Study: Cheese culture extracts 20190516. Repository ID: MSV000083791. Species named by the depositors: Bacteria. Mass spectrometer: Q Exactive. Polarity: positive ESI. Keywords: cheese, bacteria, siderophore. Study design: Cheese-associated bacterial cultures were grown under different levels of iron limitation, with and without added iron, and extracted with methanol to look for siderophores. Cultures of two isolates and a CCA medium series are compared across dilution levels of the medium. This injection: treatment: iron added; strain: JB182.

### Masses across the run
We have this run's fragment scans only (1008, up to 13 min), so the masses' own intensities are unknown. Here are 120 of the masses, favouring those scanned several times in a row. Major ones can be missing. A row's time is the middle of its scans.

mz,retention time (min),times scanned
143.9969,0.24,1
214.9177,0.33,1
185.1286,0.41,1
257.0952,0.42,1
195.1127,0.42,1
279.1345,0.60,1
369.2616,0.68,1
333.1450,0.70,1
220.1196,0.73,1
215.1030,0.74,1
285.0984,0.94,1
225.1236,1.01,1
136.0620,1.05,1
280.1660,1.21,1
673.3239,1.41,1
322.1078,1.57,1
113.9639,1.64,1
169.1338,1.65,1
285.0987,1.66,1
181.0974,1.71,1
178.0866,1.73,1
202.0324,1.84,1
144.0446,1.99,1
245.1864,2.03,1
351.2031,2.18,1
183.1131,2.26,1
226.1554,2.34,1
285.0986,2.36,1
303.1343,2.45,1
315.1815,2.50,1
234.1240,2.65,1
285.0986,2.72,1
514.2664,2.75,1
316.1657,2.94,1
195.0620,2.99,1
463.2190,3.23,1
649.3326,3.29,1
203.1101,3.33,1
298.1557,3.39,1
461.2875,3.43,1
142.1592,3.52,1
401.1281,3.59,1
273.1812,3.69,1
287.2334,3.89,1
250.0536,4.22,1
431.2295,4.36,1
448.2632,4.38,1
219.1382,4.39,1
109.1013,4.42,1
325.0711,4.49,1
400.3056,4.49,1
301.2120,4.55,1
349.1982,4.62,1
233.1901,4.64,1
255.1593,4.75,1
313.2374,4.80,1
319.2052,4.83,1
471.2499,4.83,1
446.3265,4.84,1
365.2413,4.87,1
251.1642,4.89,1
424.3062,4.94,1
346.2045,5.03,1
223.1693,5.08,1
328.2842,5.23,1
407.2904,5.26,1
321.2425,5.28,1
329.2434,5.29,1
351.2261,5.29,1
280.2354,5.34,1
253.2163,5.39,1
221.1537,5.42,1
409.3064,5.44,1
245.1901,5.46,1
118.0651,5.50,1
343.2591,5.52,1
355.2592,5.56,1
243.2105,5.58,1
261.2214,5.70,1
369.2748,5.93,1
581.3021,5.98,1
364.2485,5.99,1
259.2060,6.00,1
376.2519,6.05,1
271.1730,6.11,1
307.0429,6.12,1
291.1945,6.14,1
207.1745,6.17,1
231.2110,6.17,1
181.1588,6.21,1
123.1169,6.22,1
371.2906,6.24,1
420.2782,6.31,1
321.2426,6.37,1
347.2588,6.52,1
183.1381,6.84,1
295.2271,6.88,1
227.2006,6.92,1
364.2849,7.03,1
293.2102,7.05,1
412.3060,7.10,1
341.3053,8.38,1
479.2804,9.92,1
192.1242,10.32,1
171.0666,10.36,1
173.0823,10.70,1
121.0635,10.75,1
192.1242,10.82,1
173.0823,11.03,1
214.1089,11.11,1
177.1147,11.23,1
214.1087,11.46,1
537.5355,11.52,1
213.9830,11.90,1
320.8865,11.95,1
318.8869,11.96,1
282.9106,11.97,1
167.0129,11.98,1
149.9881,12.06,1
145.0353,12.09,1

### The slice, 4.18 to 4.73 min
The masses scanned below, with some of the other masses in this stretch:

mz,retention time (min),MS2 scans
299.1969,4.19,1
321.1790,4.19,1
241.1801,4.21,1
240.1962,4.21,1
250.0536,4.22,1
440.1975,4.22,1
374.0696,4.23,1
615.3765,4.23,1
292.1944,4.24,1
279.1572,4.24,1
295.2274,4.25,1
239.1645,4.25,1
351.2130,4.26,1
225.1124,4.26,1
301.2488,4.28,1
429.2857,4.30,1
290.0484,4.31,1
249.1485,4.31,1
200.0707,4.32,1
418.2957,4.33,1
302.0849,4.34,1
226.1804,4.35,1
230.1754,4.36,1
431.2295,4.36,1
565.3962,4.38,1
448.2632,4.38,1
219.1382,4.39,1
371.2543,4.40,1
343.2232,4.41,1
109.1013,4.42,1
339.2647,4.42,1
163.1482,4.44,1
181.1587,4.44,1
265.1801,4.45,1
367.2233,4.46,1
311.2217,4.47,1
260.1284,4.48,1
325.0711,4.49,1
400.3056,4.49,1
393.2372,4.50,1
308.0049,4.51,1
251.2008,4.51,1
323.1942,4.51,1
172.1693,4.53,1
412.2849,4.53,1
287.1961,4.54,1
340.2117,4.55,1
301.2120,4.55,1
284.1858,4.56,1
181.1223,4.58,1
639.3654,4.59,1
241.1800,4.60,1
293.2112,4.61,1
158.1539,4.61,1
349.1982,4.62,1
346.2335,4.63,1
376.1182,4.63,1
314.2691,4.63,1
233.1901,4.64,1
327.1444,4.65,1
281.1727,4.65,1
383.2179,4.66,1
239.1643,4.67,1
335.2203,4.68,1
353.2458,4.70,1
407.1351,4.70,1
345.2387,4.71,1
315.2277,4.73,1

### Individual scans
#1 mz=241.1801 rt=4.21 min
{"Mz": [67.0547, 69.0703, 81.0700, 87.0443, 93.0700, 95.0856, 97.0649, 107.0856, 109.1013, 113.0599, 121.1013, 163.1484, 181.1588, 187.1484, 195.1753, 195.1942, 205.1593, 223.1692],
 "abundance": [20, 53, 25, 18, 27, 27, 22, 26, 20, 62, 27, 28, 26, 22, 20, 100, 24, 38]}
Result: Composition C14H25O3+; not identified further.
Fragment ions: 67.0547 = C5H7+ (C9H18O3 lost); 69.0703 = C5H9+ (C9H16O3 lost); 81.0700 = C6H9+ (C8H16O3 lost); 87.0443 = C4H7O2+ (C10H18O lost); 93.0700 = C7H9+ (C7H16O3 lost); 95.0856 = C7H11+ (C7H14O3 lost); 97.0649 = C6H9O+ (C8H16O2 lost); 107.0856 = C8H11+ (C6H14O3 lost); 109.1013 = C8H13+ (C6H12O3 lost); 113.0599 = C6H9O2+ (C8H16O lost); 121.1013 = C9H13+ (C5H12O3 lost); 163.1484 = C12H19+ (C2H6O3 lost); 181.1588 = C12H21O+ (C2H4O2 lost); 187.1484 = C14H19+ (3 H2O lost); 195.1753 = C13H23O+ (CH2O2 lost); 205.1593 = C14H21O+ (2 H2O lost); 223.1692 = C14H23O2+ (H2O lost)

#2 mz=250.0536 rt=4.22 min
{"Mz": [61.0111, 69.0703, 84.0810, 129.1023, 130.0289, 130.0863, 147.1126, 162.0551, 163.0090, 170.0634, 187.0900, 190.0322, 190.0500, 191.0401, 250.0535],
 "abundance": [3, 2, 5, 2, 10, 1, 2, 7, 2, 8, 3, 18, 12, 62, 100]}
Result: Tentative composition C12H12NO3S+.
Chance of each structure for C12H11NO3S [M+H]+: COC(=O)C12SCCN1C(=O)c1ccccc12 (in silico): 0.16; other: 0.84
Fragment ions: 61.0111 = C2H5S+ (C10H7NO3 lost); 162.0551 = C9H8NO2+ (C3H4OS lost); 190.0322 = C10H8NOS+ (C2H4O2 lost); 190.0500 = C10H8NO3+ (C2H4S lost); 191.0401 = C10H9NOS+•; 250.0535 = C12H12NO3S+ precursor

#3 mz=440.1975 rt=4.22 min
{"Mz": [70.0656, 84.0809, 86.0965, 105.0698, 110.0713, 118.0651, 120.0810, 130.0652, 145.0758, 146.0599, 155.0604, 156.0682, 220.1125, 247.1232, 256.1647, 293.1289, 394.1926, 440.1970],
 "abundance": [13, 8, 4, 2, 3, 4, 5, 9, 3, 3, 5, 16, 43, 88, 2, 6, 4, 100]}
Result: Tentative composition C27H26N3O3+.
Chance of each structure for C27H25N3O3 [M+H]+: O=C(O)C(Cc1ccccc1)NC(=O)C1Cc2c([nH]c3ccccc23)C(c2ccccc2)N1 (in silico): 0.16; other: 0.84
Fragment ions: 70.0656 = C4H8N+; 84.0809 = C5H10N+; 86.0965 = C5H12N+; 118.0651 = C8H8N+; 120.0810 = C8H10N+; 130.0652 = C9H8N+; 155.0604 = C10H7N2+; 156.0682 = C10H8N2+•; 220.1125 = C16H14N+; 247.1232 = C17H15N2+ (C10H11NO3 lost); 293.1289 = C18H17N2O2+ (C9H9NO lost); 394.1926 = C26H24N3O+ (CH2O2 lost); 440.1970 = C27H26N3O3+ precursor

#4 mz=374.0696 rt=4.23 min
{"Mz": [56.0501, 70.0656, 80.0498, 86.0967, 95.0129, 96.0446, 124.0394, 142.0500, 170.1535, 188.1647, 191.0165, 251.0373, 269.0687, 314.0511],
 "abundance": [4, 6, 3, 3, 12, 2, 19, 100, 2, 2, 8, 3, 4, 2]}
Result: Candidate ion formulas, none certain: C18H16NO6S+ 0.64. If right, neutral C18H15NO6S, [M+H]+. Assuming C18H16NO6S+: assigned product ions: 191.0165 C10H7O2S+, 142.0500 C6H8NO3+, 124.0394 C6H6NO2+, 95.0129 C5H3O2+, 70.0656 C4H8N+. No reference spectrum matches.

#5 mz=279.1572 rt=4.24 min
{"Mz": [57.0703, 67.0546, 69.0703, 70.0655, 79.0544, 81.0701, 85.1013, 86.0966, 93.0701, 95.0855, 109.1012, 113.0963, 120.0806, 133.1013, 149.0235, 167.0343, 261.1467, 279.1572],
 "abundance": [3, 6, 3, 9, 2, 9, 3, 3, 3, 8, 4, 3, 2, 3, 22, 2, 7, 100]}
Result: Neutral losses: H2O to 261.1467. Small ions: 120.0806 C8H10N+, 113.0963 C7H13O+, 109.1012 C8H13+, 95.0855 C7H11+, 93.0701 C7H9+, 86.0966 C5H12N+, 85.1013 C6H13+, 81.0701 C6H9+, 79.0544 C6H7+, 70.0655 C4H8N+, 69.0703 C5H9+, 67.0546 C5H7+, 57.0703 C4H9+. No formula scored well. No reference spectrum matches.

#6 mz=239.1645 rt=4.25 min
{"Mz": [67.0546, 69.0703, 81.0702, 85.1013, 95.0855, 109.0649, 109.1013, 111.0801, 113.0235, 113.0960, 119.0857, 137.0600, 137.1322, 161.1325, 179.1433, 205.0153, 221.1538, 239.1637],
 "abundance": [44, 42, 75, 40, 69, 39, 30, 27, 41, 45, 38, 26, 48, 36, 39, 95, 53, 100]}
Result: Neutral losses: H2O to 221.1538, C2H4O2 to 179.1433. Small ions: 161.1325 C12H17+, 137.1322 C10H17+, 137.0600 C8H9O2+, 119.0857 C9H11+, 113.0960 C7H13O+, 113.0235 C5H5O3+, 111.0801 C7H11O+, 109.1013 C8H13+, 109.0649 C7H9O+, 95.0855 C7H11+, 85.1013 C6H13+, 81.0702 C6H9+, 69.0703 C5H9+, 67.0546 C5H7+. No formula scored well. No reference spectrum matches.

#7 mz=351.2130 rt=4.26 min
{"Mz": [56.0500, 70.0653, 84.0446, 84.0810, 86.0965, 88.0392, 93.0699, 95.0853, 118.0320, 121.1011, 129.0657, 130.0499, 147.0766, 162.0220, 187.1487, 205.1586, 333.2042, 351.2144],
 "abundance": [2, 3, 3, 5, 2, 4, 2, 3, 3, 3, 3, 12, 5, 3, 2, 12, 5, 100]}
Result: Small ions: 147.0766 C5H11N2O3+, 130.0499 C5H8NO3+, 129.0657 C5H9N2O2+, 121.1011 C9H13+, 95.0853 C7H11+, 93.0699 C7H9+, 88.0392 C3H6NO2+, 86.0965 C5H12N+, 84.0810 C5H10N+, 84.0446 C4H6NO+, 70.0653 C4H8N+, 56.0500 C3H6N+. No formula scored well. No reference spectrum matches.

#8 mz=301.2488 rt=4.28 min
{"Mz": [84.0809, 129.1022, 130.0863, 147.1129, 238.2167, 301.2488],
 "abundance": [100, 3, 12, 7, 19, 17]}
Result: Tentatively Lys-C10:0, CCCCCCCCCC(=O)NC(CCCCN)C(=O)O (C16H32N2O3, [M+H]+). Class: Carboxylic acids and derivatives.
Chance of each structure for C16H32N2O3 [M+H]+: Lys-C10:0, CCCCCCCCCC(=O)NC(CCCCN)C(=O)O: 0.51; C10:0 N-Acyl Lysine, CCCCCCCCCC(=O)NCCCCC(N)C(=O)O: 0.04; other: 0.45
Fragment ions: 84.0809 = C5H10N+; 130.0863 = C6H12NO2+ (C10H21NO lost); 147.1129 = C6H15N2O2+ (C10H18O lost); 238.2167 = C15H28NO+ (CH5NO2 lost); 301.2488 = C16H33N2O3+ precursor

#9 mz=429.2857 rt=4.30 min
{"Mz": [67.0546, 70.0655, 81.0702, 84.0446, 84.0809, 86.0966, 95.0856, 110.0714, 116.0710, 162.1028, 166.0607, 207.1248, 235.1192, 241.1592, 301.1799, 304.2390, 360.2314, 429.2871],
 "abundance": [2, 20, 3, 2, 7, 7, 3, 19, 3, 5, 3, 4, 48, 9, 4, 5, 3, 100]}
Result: Tentative composition C24H37N4O3+.
Fragment ions: 67.0546 = C5H7+; 70.0655 = C4H8N+; 81.0702 = C6H9+; 84.0446 = C4H6NO+; 84.0809 = C5H10N+; 86.0966 = C5H12N+; 95.0856 = C7H11+; 110.0714 = C5H8N3+; 116.0710 = C5H10NO2+; 162.1028 = C9H12N3+; 166.0607 = C7H8N3O2+; 207.1248 = C10H15N4O+; 235.1192 = C11H15N4O2+ (C13H22O lost); 241.1592 = C17H21O+ (C7H16N4O2 lost); 301.1799 = C19H25O3+ (C5H12N4 lost); 304.2390 = C18H30N3O+ (C6H7NO2 lost); 429.2871 = C24H37N4O3+ precursor

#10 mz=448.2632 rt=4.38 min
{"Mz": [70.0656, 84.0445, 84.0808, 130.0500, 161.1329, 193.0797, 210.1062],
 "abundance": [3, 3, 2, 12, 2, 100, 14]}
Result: Candidate ion formulas, none certain: C24H38N3O3S+ 0.71. If right, neutral C24H37N3O3S, [M+H]+. Assuming C24H38N3O3S+: peaks explained: 210.1062 C10H16N3S+, 193.0797 C10H13N2S+, 130.0500 C5H8NO3+. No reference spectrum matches.

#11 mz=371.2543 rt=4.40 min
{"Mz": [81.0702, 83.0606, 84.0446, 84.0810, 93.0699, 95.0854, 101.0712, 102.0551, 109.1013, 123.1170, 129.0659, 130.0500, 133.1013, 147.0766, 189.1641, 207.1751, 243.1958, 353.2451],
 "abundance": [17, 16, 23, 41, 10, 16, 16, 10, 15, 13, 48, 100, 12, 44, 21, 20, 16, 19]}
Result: Ion C19H35N2O5+, likely [M+H]+ of C19H34N2O5; structure open. Class: Carboxylic acids and derivatives.
Chance of each structure for C19H34N2O5 [M+H]+: CCCCCC(=O)CCCCCCCC(=O)NC(CCC(N)=O)C(=O)O (in silico): 0.11; CCCCC(=O)CCCCCCCCC(=O)NC(CCC(N)=O)C(=O)O (in silico): 0.03; other: 0.86
Fragment ions: 81.0702 = C6H9+; 83.0606 = C4H7N2+; 84.0446 = C4H6NO+; 84.0810 = C5H10N+; 93.0699 = C7H9+; 95.0854 = C7H11+; 101.0712 = C4H9N2O+; 102.0551 = C4H8NO2+; 109.1013 = C8H13+; 123.1170 = C9H15+; 129.0659 = C5H9N2O2+; 130.0500 = C5H8NO3+; 133.1013 = C10H13+; 147.0766 = C5H11N2O3+; 189.1641 = C14H21+ (C5H14N2O5 lost); 207.1751 = C14H23O+ (C5H12N2O4 lost); 243.1958 = C14H27O3+ (C5H8N2O2 lost); 353.2451 = C19H33N2O4+ (H2O lost)

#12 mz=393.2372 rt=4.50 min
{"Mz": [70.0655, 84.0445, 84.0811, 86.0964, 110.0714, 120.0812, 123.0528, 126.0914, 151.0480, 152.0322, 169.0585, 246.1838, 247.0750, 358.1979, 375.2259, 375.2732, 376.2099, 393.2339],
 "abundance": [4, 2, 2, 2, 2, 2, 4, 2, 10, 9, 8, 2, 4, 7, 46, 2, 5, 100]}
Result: Neutral losses: NH3 to 376.2099, H2O to 375.2259. Small ions: 70.0655 C4H8N+. No formula scored well. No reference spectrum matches.

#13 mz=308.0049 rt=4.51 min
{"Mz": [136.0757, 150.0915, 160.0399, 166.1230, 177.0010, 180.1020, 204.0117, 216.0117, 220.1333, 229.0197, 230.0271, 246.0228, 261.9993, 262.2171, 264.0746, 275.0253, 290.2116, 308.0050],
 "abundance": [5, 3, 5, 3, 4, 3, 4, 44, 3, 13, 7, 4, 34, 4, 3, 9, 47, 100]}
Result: Ion C13H10NO4S2+, likely [M+H]+ of C13H9NO4S2; structure open.
Fragment ions: 160.0399 = C9H6NO2+ (C4H4O2S2 lost); 177.0010 = C9H5O2S+ (C4H5NO2S lost); 204.0117 = C10H6NO2S+ (C3H4O2S lost); 216.0117 = C11H6NO2S+ (C2H4O2S lost); 229.0197 = C12H7NO2S+•; 230.0271 = C12H8NO2S+ (CH2O2S lost); 246.0228 = C12H8NO3S+ (CH2OS lost); 261.9993 = C12H8NO2S2+ (CH2O2 lost); 275.0253 = C13H9NO4S+•; 308.0050 = C13H10NO4S2+ precursor

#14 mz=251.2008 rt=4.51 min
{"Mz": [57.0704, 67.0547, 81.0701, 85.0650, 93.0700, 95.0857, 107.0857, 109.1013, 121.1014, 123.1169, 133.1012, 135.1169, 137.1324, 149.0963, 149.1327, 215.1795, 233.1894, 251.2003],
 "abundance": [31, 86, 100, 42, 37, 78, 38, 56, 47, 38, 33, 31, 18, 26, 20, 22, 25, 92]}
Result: Composition C16H27O2+; not identified further.
Fragment ions: 57.0704 = C4H9+ (C12H18O2 lost); 67.0547 = C5H7+ (C11H20O2 lost); 81.0701 = C6H9+ (C10H18O2 lost); 85.0650 = C5H9O+ (C11H18O lost); 93.0700 = C7H9+ (C9H18O2 lost); 95.0857 = C7H11+ (C9H16O2 lost); 107.0857 = C8H11+ (C8H16O2 lost); 109.1013 = C8H13+ (C8H14O2 lost); 121.1014 = C9H13+ (C7H14O2 lost); 123.1169 = C9H15+ (C7H12O2 lost); 133.1012 = C10H13+ (C6H14O2 lost); 135.1169 = C10H15+ (C6H12O2 lost); 137.1324 = C10H17+ (C6H10O2 lost); 149.0963 = C10H13O+ (C6H14O lost); 149.1327 = C11H17+ (C5H10O2 lost); 215.1795 = C16H23+ (2 H2O lost); 233.1894 = C16H25O+ (H2O lost); 251.2003 = C16H27O2+ precursor

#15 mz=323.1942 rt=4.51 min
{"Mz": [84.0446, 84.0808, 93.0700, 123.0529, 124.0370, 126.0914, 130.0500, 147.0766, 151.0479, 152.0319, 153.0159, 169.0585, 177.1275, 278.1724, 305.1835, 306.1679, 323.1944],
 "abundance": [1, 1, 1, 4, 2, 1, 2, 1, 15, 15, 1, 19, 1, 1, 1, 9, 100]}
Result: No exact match. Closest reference: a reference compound, CCCC(=O)NC(CCC(N)=O)C(=O)O ([M+Na]+ 239.1002), shifted by +84.0939 (+C6H12). Formula C15H28N2O4, [M+Na]+.
Fragment ions: 123.0529 = C4H8N2NaO+; 124.0370 = C4H7NNaO2+ (C11H21NO2 lost); 151.0479 = C5H8N2NaO2+ (C10H20O2 lost); 152.0319 = C5H7NNaO3+ (C10H21NO lost); 169.0585 = C5H10N2NaO3+ (C10H18O lost); 278.1724 = C14H25NNaO3+ (CH3NO lost); 305.1835 = C15H26N2NaO3+ (H2O lost); 306.1679 = C15H25NNaO4+ (NH3 lost); 323.1944 = C15H28N2NaO4+ precursor

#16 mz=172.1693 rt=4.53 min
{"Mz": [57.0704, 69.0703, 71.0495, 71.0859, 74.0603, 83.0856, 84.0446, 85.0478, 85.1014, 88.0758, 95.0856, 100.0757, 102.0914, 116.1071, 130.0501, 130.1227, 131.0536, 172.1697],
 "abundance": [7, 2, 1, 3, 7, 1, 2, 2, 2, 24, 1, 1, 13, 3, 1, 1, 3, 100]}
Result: Ion C10H22NO+, likely [M+H]+ of C10H21NO; structure open. Class: Fatty Acyls.
Chance of each structure for C10H21NO [M+H]+: Decanamide, CCCCCCCCCC(N)=O: 0.58; other: 0.42
Fragment ions: 57.0704 = C4H9+ (C6H13NO lost); 69.0703 = C5H9+ (C5H13NO lost); 71.0859 = C5H11+ (C5H11NO lost); 74.0603 = C3H8NO+ (C7H14 lost); 85.1014 = C6H13+ (C4H9NO lost); 88.0758 = C4H10NO+ (C6H12 lost); 100.0757 = C5H10NO+ (C5H12 lost); 102.0914 = C5H12NO+ (C5H10 lost); 116.1071 = C6H14NO+ (C4H8 lost); 172.1697 = C10H22NO+ precursor

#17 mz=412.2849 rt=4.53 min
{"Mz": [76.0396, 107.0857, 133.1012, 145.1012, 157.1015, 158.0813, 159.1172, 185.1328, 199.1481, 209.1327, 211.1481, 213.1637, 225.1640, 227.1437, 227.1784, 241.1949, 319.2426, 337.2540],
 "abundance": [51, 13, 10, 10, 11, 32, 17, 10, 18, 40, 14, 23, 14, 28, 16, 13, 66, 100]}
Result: Composition C26H38NO3+; not identified further. Class: Steroids and steroid derivatives.
Fragment ions: 76.0396 = C2H6NO2+; 107.0857 = C8H11+; 133.1012 = C10H13+; 145.1012 = C11H13+; 157.1015 = C12H13+; 158.0813 = C7H12NO3+; 159.1172 = C12H15+; 185.1328 = C14H17+; 199.1481 = C15H19+; 209.1327 = C16H17+; 211.1481 = C16H19+; 213.1637 = C16H21+ (C10H17NO3 lost); 225.1640 = C17H21+ (C9H17NO3 lost); 227.1437 = C16H19O+ (C10H19NO2 lost); 241.1949 = C18H25+ (C8H13NO3 lost); 319.2426 = C24H31+ (C2H7NO3 lost); 337.2540 = C24H33O+ (C2H5NO2 lost)

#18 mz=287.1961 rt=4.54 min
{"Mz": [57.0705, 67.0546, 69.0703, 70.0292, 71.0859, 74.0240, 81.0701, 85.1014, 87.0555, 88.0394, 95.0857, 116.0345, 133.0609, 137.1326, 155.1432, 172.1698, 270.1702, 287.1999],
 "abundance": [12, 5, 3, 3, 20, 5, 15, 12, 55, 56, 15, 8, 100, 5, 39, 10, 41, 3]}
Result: Ion C14H27N2O4+, likely [M+H]+ of C14H26N2O4; structure open. Class: Carboxylic acids and derivatives.
Chance of each structure for C14H26N2O4 [M+H]+: Asn-C10:0, CCCCCCCCCC(=O)NC(CC(N)=O)C(=O)O (in silico): 0.11; 2-amino-4-(decanoylamino)-4-oxobutanoic acid, CCCCCCCCCC(=O)NC(=O)CC(N)C(=O)O: 0.03; other: 0.86
Fragment ions: 57.0705 = C4H9+; 67.0546 = C5H7+; 71.0859 = C5H11+; 74.0240 = C2H4NO2+; 81.0701 = C6H9+; 85.1014 = C6H13+; 87.0555 = C3H7N2O+; 88.0394 = C3H6NO2+ (C11H21NO2 lost); 95.0857 = C7H11+ (C7H16N2O4 lost); 116.0345 = C4H6NO3+ (C10H21NO lost); 133.0609 = C4H9N2O3+ (C10H18O lost); 137.1326 = C10H17+ (C4H10N2O4 lost); 155.1432 = C10H19O+ (C4H8N2O3 lost); 172.1698 = C10H22NO+ (C4H5NO3 lost); 270.1702 = C14H24NO4+ (NH3 lost); 287.1999 = C14H27N2O4+ precursor

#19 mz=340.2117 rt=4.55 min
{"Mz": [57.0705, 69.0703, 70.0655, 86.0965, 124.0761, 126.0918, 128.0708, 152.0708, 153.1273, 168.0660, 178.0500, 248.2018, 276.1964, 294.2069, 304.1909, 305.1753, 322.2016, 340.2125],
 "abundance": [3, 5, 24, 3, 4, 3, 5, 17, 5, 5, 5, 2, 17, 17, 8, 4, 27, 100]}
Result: Composition C18H30NO5+; not identified further.
Fragment ions: 57.0705 = C4H9+; 69.0703 = C5H9+; 70.0655 = C4H8N+; 86.0965 = C5H12N+; 124.0761 = C7H10NO+; 126.0918 = C7H12NO+; 128.0708 = C6H10NO2+; 152.0708 = C8H10NO2+ (C10H20O3 lost); 153.1273 = C10H17O+ (C8H13NO4 lost); 168.0660 = C8H10NO3+ (C10H20O2 lost); 178.0500 = C9H8NO3+; 248.2018 = C16H26NO+ (C2H4O4 lost); 276.1964 = C17H26NO2+ (CH2O2 + H2O lost); 294.2069 = C17H28NO3+ (CH2O2 lost); 304.1909 = C18H26NO3+ (2 H2O lost); 305.1753 = C18H25O4+ (H2O + NH3 lost); 322.2016 = C18H28NO4+ (H2O lost); 340.2125 = C18H30NO5+ precursor

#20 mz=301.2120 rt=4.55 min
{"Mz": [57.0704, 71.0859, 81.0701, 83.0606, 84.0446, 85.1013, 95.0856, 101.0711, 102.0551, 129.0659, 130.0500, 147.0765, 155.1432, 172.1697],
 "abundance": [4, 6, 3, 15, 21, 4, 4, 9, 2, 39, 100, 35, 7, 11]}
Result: Appears at about the same time as scan 15, and the two masses fit one molecule, C15H28N2O4, as [M+Na]+ there and [M+H]+ here. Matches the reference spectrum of Gln-C10:0. Formula C15H28N2O4, ion [M+H]+, structure CCCCCCCCCC(=O)NC(CCC(N)=O)C(=O)O.
Fragment ions: 57.0704 = C4H9+ from *CCCC; 71.0859 = C5H11+ from *CCCCC; 81.0701 = C6H9+; 83.0606 = C4H7N2+; 84.0446 = C4H6NO+; 85.1013 = C6H13+ from *CCCCCC; 95.0856 = C7H11+; 101.0711 = C4H9N2O+; 102.0551 = C4H8NO2+ (C11H21NO2 lost); 129.0659 = C5H9N2O2+ (C10H20O2 lost); 130.0500 = C5H8NO3+ from *C(CCC(N)=O)C(=O)O; 147.0765 = C5H11N2O3+ from *NC(CCC(N)=O)C(=O)O; 155.1432 = C10H19O+ from *C(=O)CCCCCCCCC; 172.1697 = C10H22NO+ from *NC(=O)CCCCCCCCC

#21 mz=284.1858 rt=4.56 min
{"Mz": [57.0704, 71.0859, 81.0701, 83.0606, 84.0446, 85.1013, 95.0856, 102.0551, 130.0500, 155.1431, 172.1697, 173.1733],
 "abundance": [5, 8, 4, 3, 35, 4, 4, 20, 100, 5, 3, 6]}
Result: [M+H-H2O]+ of C15H27NO5, probably Glu-C10:0, CCCCCCCCCC(=O)NC(CCC(=O)O)C(=O)O. Class: Carboxylic acids and derivatives.
Chance of each structure for C15H27NO5 [M+H-H2O]+: Glu-C10:0, CCCCCCCCCC(=O)NC(CCC(=O)O)C(=O)O: 0.90; other: 0.10
Fragment ions: 57.0704 = C4H9+ from *CCCC; 71.0859 = C5H11+ from *CCCCC; 84.0446 = C4H6NO+; 85.1013 = C6H13+ from *CCCCCC; 95.0856 = C7H11+ (C8H15NO4 lost); 102.0551 = C4H8NO2+ (C11H18O2 lost); 130.0500 = C5H8NO3+ (C10H18O lost); 155.1431 = C10H19O+ from *C(=O)CCCCCCCCC

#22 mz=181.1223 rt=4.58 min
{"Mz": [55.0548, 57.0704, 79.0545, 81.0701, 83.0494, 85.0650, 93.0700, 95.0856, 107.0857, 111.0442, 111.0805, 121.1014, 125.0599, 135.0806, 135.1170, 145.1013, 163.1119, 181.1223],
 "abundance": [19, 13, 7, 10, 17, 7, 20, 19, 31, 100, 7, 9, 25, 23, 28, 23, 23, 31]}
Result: Ion C11H17O2+, likely [M+H]+ of C11H16O2; structure open.
Fragment ions: 55.0548 = C4H7+ (C7H10O2 lost); 57.0704 = C4H9+ (C7H8O2 lost); 79.0545 = C6H7+ (C5H10O2 lost); 81.0701 = C6H9+ (C5H8O2 lost); 83.0494 = C5H7O+ (C6H10O lost); 85.0650 = C5H9O+ (C6H8O lost); 93.0700 = C7H9+ (C4H8O2 lost); 95.0856 = C7H11+ (C4H6O2 lost); 107.0857 = C8H11+ (C3H6O2 lost); 111.0442 = C6H7O2+ (C5H10 lost); 111.0805 = C7H11O+ (C4H6O lost); 121.1014 = C9H13+ (C2H4O2 lost); 125.0599 = C7H9O2+ (C4H8 lost); 135.0806 = C9H11O+ (C2H6O lost); 135.1170 = C10H15+ (CH2O2 lost); 145.1013 = C11H13+ (2 H2O lost); 163.1119 = C11H15O+ (H2O lost); 181.1223 = C11H17O2+ precursor

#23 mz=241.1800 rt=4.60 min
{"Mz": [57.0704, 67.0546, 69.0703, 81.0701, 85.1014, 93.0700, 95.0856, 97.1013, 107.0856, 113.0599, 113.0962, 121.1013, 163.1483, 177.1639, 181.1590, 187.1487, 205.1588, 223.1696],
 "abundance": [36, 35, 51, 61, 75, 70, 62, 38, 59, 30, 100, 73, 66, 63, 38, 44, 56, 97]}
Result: Composition C14H25O3+; not identified further.
Fragment ions: 57.0704 = C4H9+ (C10H16O3 lost); 67.0546 = C5H7+ (C9H18O3 lost); 69.0703 = C5H9+ (C9H16O3 lost); 81.0701 = C6H9+ (C8H16O3 lost); 85.1014 = C6H13+ (C8H12O3 lost); 93.0700 = C7H9+ (C7H16O3 lost); 95.0856 = C7H11+ (C7H14O3 lost); 97.1013 = C7H13+ (C7H12O3 lost); 107.0856 = C8H11+ (C6H14O3 lost); 113.0599 = C6H9O2+ (C8H16O lost); 113.0962 = C7H13O+ (C7H12O2 lost); 121.1013 = C9H13+ (C5H12O3 lost); 163.1483 = C12H19+ (C2H6O3 lost); 177.1639 = C13H21+ (CH2O2 + H2O lost); 181.1590 = C12H21O+ (C2H4O2 lost); 187.1487 = C14H19+ (3 H2O lost); 205.1588 = C14H21O+ (2 H2O lost); 223.1696 = C14H23O2+ (H2O lost)

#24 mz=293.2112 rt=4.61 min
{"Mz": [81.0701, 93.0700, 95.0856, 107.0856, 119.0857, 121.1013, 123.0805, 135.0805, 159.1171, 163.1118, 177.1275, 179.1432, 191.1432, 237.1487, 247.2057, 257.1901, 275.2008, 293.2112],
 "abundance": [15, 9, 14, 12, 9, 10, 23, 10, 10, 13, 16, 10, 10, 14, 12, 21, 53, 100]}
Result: Composition C18H29O3+; not identified further.
Fragment ions: 81.0701 = C6H9+; 93.0700 = C7H9+; 95.0856 = C7H11+ (C11H18O3 lost); 107.0856 = C8H11+ (C10H18O3 lost); 119.0857 = C9H11+ (C9H18O3 lost); 121.1013 = C9H13+ (C9H16O3 lost); 123.0805 = C8H11O+ (C10H18O2 lost); 135.0805 = C9H11O+ (C9H18O2 lost); 159.1171 = C12H15+ (C6H14O3 lost); 163.1118 = C11H15O+ (C7H14O2 lost); 177.1275 = C12H17O+ (C6H12O2 lost); 179.1432 = C12H19O+ (C6H10O2 lost); 191.1432 = C13H19O+ (C5H10O2 lost); 237.1487 = C14H21O3+ (C4H8 lost); 247.2057 = C17H27O+ (CH2O2 lost); 257.1901 = C18H25O+ (2 H2O lost); 275.2008 = C18H27O2+ (H2O lost); 293.2112 = C18H29O3+ precursor

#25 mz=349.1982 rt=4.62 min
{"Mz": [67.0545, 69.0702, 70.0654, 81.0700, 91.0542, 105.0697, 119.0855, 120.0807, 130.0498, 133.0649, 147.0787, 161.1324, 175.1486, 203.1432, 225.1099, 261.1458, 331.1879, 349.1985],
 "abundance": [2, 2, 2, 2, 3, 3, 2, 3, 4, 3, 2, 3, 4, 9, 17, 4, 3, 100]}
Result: Neutral losses: H2O to 331.1879. Small ions: 161.1324 C12H17+, 130.0498 C5H8NO3+, 120.0807 C8H10N+, 119.0855 C9H11+, 105.0697 C8H9+, 91.0542 C7H7+, 81.0700 C6H9+, 70.0654 C4H8N+, 69.0702 C5H9+, 67.0545 C5H7+. No formula scored well. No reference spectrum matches.

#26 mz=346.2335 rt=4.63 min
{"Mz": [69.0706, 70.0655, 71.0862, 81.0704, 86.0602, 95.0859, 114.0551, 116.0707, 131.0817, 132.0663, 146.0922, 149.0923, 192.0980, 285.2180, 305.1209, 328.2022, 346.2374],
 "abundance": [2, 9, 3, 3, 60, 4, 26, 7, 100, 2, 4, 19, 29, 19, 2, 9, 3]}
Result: Ion C16H32N3O5+, likely [M+H]+ of C16H31N3O5; structure open. Class: Carboxylic acids and derivatives.
Fragment ions: 70.0655 = C4H8N+; 86.0602 = C4H8NO+; 114.0551 = C5H8NO2+; 116.0707 = C5H10NO2+; 131.0817 = C5H11N2O2+; 146.0922 = C5H12N3O2+; 149.0923 = C5H13N2O3+ (C11H19NO2 lost); 192.0980 = C6H14N3O4+ (C10H18O lost); 285.2180 = C15H29N2O3+ (CH3NO2 lost); 346.2374 = C16H32N3O5+ precursor

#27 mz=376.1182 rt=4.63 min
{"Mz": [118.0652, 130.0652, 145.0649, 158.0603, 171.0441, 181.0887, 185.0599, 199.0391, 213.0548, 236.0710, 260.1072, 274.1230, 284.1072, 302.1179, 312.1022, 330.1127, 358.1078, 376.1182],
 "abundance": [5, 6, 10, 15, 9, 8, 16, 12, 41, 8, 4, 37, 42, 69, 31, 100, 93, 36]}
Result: Composition C22H18NO5+; not identified further.
Fragment ions: 118.0652 = C8H8N+; 130.0652 = C9H8N+; 145.0649 = C10H9O+; 158.0603 = C10H8NO+; 171.0441 = C11H7O2+; 185.0599 = C12H9O2+ (C10H9NO3 lost); 199.0391 = C12H7O3+ (C10H11NO2 lost); 213.0548 = C13H9O3+ (C9H9NO2 lost); 236.0710 = C15H10NO2+ (C7H8O3 lost); 260.1072 = C18H14NO+ (C4H4O4 lost); 274.1230 = C19H16NO+ (C3H2O4 lost); 284.1072 = C20H14NO+ (C2H4O4 lost); 302.1179 = C20H16NO2+ (C2H2O3 lost); 312.1022 = C21H14NO2+ (CH2O2 + H2O lost); 330.1127 = C21H16NO3+ (CH2O2 lost); 358.1078 = C22H16NO4+ (H2O lost); 376.1182 = C22H18NO5+ precursor

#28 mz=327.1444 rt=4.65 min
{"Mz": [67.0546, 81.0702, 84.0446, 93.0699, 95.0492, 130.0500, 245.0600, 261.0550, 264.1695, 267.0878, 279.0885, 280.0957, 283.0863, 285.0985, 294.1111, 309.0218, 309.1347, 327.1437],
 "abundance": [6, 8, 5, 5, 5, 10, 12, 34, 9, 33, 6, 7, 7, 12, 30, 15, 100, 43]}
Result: Neutral losses: H2O to 309.1347, C3H6 to 285.0985. Small ions: 130.0500 C5H8NO3+, 95.0492 C6H7O+, 93.0699 C7H9+, 81.0702 C6H9+, 67.0546 C5H7+. No formula scored well. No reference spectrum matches.

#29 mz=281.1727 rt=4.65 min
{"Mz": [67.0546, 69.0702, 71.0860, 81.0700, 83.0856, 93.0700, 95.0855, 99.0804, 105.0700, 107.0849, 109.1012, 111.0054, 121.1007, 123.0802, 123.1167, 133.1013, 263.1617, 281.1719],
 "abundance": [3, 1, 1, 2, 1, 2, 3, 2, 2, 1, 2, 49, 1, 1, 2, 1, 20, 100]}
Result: Tentative composition C14H26NaO4+. The call may need more than this one scan.
Fragment ions: 67.0546 = C5H7+; 81.0700 = C6H9+; 95.0855 = C7H11+ (C7H15NaO4 lost); 109.1012 = C8H13+ (C6H13NaO4 lost); 111.0054 = C3H4NaO3+ (C11H22O lost); 263.1617 = C14H24NaO3+ (H2O lost); 281.1719 = C14H26NaO4+ precursor

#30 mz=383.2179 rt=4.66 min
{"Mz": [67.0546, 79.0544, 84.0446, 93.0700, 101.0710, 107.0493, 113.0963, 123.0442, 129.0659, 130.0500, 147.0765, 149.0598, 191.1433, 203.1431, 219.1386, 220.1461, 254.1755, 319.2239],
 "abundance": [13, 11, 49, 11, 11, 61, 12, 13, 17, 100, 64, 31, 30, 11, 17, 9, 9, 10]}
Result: Candidate ion formulas, none certain: C19H31N2O6+ 0.79. Assuming C19H31N2O6+: fragments: 254.1755 C14H24NO3+, 219.1386 C14H19O2+, 203.1431 C14H19O+, 191.1433 C13H19O+, 149.0598 C9H9O2+, 147.0765 C5H11N2O3+, 130.0500 C5H8NO3+, 129.0659 C5H9N2O2+, 123.0442 C7H7O2+, 113.0963 C7H13O+, 107.0493 C7H7O+, 101.0710 C4H9N2O+, 93.0700 C7H9+, 84.0446 C4H6NO+, 79.0544 C6H7+, 67.0546 C5H7+. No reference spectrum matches. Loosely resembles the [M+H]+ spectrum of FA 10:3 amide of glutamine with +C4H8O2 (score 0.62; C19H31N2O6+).

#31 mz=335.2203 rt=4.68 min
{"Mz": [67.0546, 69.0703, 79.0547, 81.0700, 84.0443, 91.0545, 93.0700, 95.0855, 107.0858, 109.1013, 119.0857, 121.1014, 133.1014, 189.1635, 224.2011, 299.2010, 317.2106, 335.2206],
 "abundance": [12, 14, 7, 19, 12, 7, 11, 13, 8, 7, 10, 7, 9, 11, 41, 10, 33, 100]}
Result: Neutral losses: H2O to 317.2106, C6H10O4 to 189.1635. Small ions: 133.1014 C10H13+, 121.1014 C9H13+, 119.0857 C9H11+, 109.1013 C8H13+, 107.0858 C8H11+, 95.0855 C7H11+, 93.0700 C7H9+, 91.0545 C7H7+, 84.0443 C4H6NO+, 81.0700 C6H9+, 79.0547 C6H7+, 69.0703 C5H9+, 67.0546 C5H7+. No formula scored well. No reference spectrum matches.

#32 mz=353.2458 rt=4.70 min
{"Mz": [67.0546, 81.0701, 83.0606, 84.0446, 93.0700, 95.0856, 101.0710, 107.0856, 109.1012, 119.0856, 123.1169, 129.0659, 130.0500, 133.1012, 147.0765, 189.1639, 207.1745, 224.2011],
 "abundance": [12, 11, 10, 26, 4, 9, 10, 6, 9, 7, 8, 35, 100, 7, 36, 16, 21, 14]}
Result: Small ions: 147.0765 C5H11N2O3+, 133.1012 C10H13+, 130.0500 C5H8NO3+, 129.0659 C5H9N2O2+, 123.1169 C9H15+, 119.0856 C9H11+, 109.1012 C8H13+, 107.0856 C8H11+, 101.0710 C4H9N2O+, 95.0856 C7H11+, 84.0446 C4H6NO+, 83.0606 C4H7N2+, 81.0701 C6H9+, 67.0546 C5H7+. Candidate ion formulas, none certain: C16H37N2O4S+ 0.41. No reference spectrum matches.

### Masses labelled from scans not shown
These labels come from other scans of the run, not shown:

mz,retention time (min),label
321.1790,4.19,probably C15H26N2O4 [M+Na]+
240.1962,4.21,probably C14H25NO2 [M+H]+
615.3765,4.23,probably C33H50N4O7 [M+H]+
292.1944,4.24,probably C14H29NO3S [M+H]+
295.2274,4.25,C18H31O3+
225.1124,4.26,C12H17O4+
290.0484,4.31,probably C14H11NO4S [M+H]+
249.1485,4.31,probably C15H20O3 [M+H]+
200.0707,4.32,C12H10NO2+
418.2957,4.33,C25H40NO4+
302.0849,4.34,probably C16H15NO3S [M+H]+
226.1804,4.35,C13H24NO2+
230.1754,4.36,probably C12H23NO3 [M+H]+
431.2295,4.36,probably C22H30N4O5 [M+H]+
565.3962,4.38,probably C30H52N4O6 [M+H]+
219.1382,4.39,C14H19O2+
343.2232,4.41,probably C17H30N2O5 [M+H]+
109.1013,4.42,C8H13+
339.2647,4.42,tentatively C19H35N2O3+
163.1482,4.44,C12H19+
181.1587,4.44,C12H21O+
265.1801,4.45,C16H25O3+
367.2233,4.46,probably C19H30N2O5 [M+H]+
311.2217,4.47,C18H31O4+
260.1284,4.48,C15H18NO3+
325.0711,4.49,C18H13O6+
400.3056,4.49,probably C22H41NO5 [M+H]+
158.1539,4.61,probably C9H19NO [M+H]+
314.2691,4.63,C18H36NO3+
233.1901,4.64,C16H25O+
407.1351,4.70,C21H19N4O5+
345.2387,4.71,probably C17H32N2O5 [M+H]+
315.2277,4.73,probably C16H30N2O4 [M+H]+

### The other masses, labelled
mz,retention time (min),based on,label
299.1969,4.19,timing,probably [M+H]+ of the molecule that gives 321.1790 (C15H26N2O4)
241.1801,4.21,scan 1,C14H25O3+
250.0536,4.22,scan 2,tentatively C12H12NO3S+
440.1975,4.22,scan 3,tentatively C27H26N3O3+
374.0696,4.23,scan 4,not assigned
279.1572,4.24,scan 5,not assigned
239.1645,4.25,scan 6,not assigned
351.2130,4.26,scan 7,not assigned
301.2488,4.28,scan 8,"tentatively Lys-C10:0, C16H32N2O3 [M+H]+"
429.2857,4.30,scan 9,tentatively C24H37N4O3+
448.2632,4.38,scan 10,not assigned
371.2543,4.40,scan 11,probably C19H34N2O5 [M+H]+
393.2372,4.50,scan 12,not assigned
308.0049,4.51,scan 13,probably C13H9NO4S2 [M+H]+
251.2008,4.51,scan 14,C16H27O2+
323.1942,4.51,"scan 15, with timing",probably [M+Na]+ of the molecule that gives 301.2120 (putatively Gln-C10:0)
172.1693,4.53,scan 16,probably C10H21NO [M+H]+
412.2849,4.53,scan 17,C26H38NO3+
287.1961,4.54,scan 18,probably C14H26N2O4 [M+H]+
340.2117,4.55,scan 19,C18H30NO5+
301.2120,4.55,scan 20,"putatively Gln-C10:0, C15H28N2O4 [M+H]+"
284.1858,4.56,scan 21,"likely Glu-C10:0, C15H27NO5 [M+H-H2O]+"
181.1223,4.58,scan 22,probably C11H16O2 [M+H]+
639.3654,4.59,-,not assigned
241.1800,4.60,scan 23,C14H25O3+
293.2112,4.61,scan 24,C18H29O3+
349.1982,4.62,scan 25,not assigned
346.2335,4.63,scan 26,probably C16H31N3O5 [M+H]+
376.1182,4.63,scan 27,C22H18NO5+
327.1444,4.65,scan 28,not assigned
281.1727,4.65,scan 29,tentatively C14H26NaO4+
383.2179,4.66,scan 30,not assigned
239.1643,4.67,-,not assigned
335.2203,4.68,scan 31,not assigned
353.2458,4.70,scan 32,not assigned

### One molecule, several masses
- At 4.19 min, 2 masses probably come from one molecule, C15H26N2O4: 321.1790 [M+Na]+ and 299.1969 [M+H]+.
- At 4.55 min, 2 masses probably come from one molecule, putatively Gln-C10:0 (C15H28N2O4): 301.2120 [M+H]+ and 323.1942 [M+Na]+.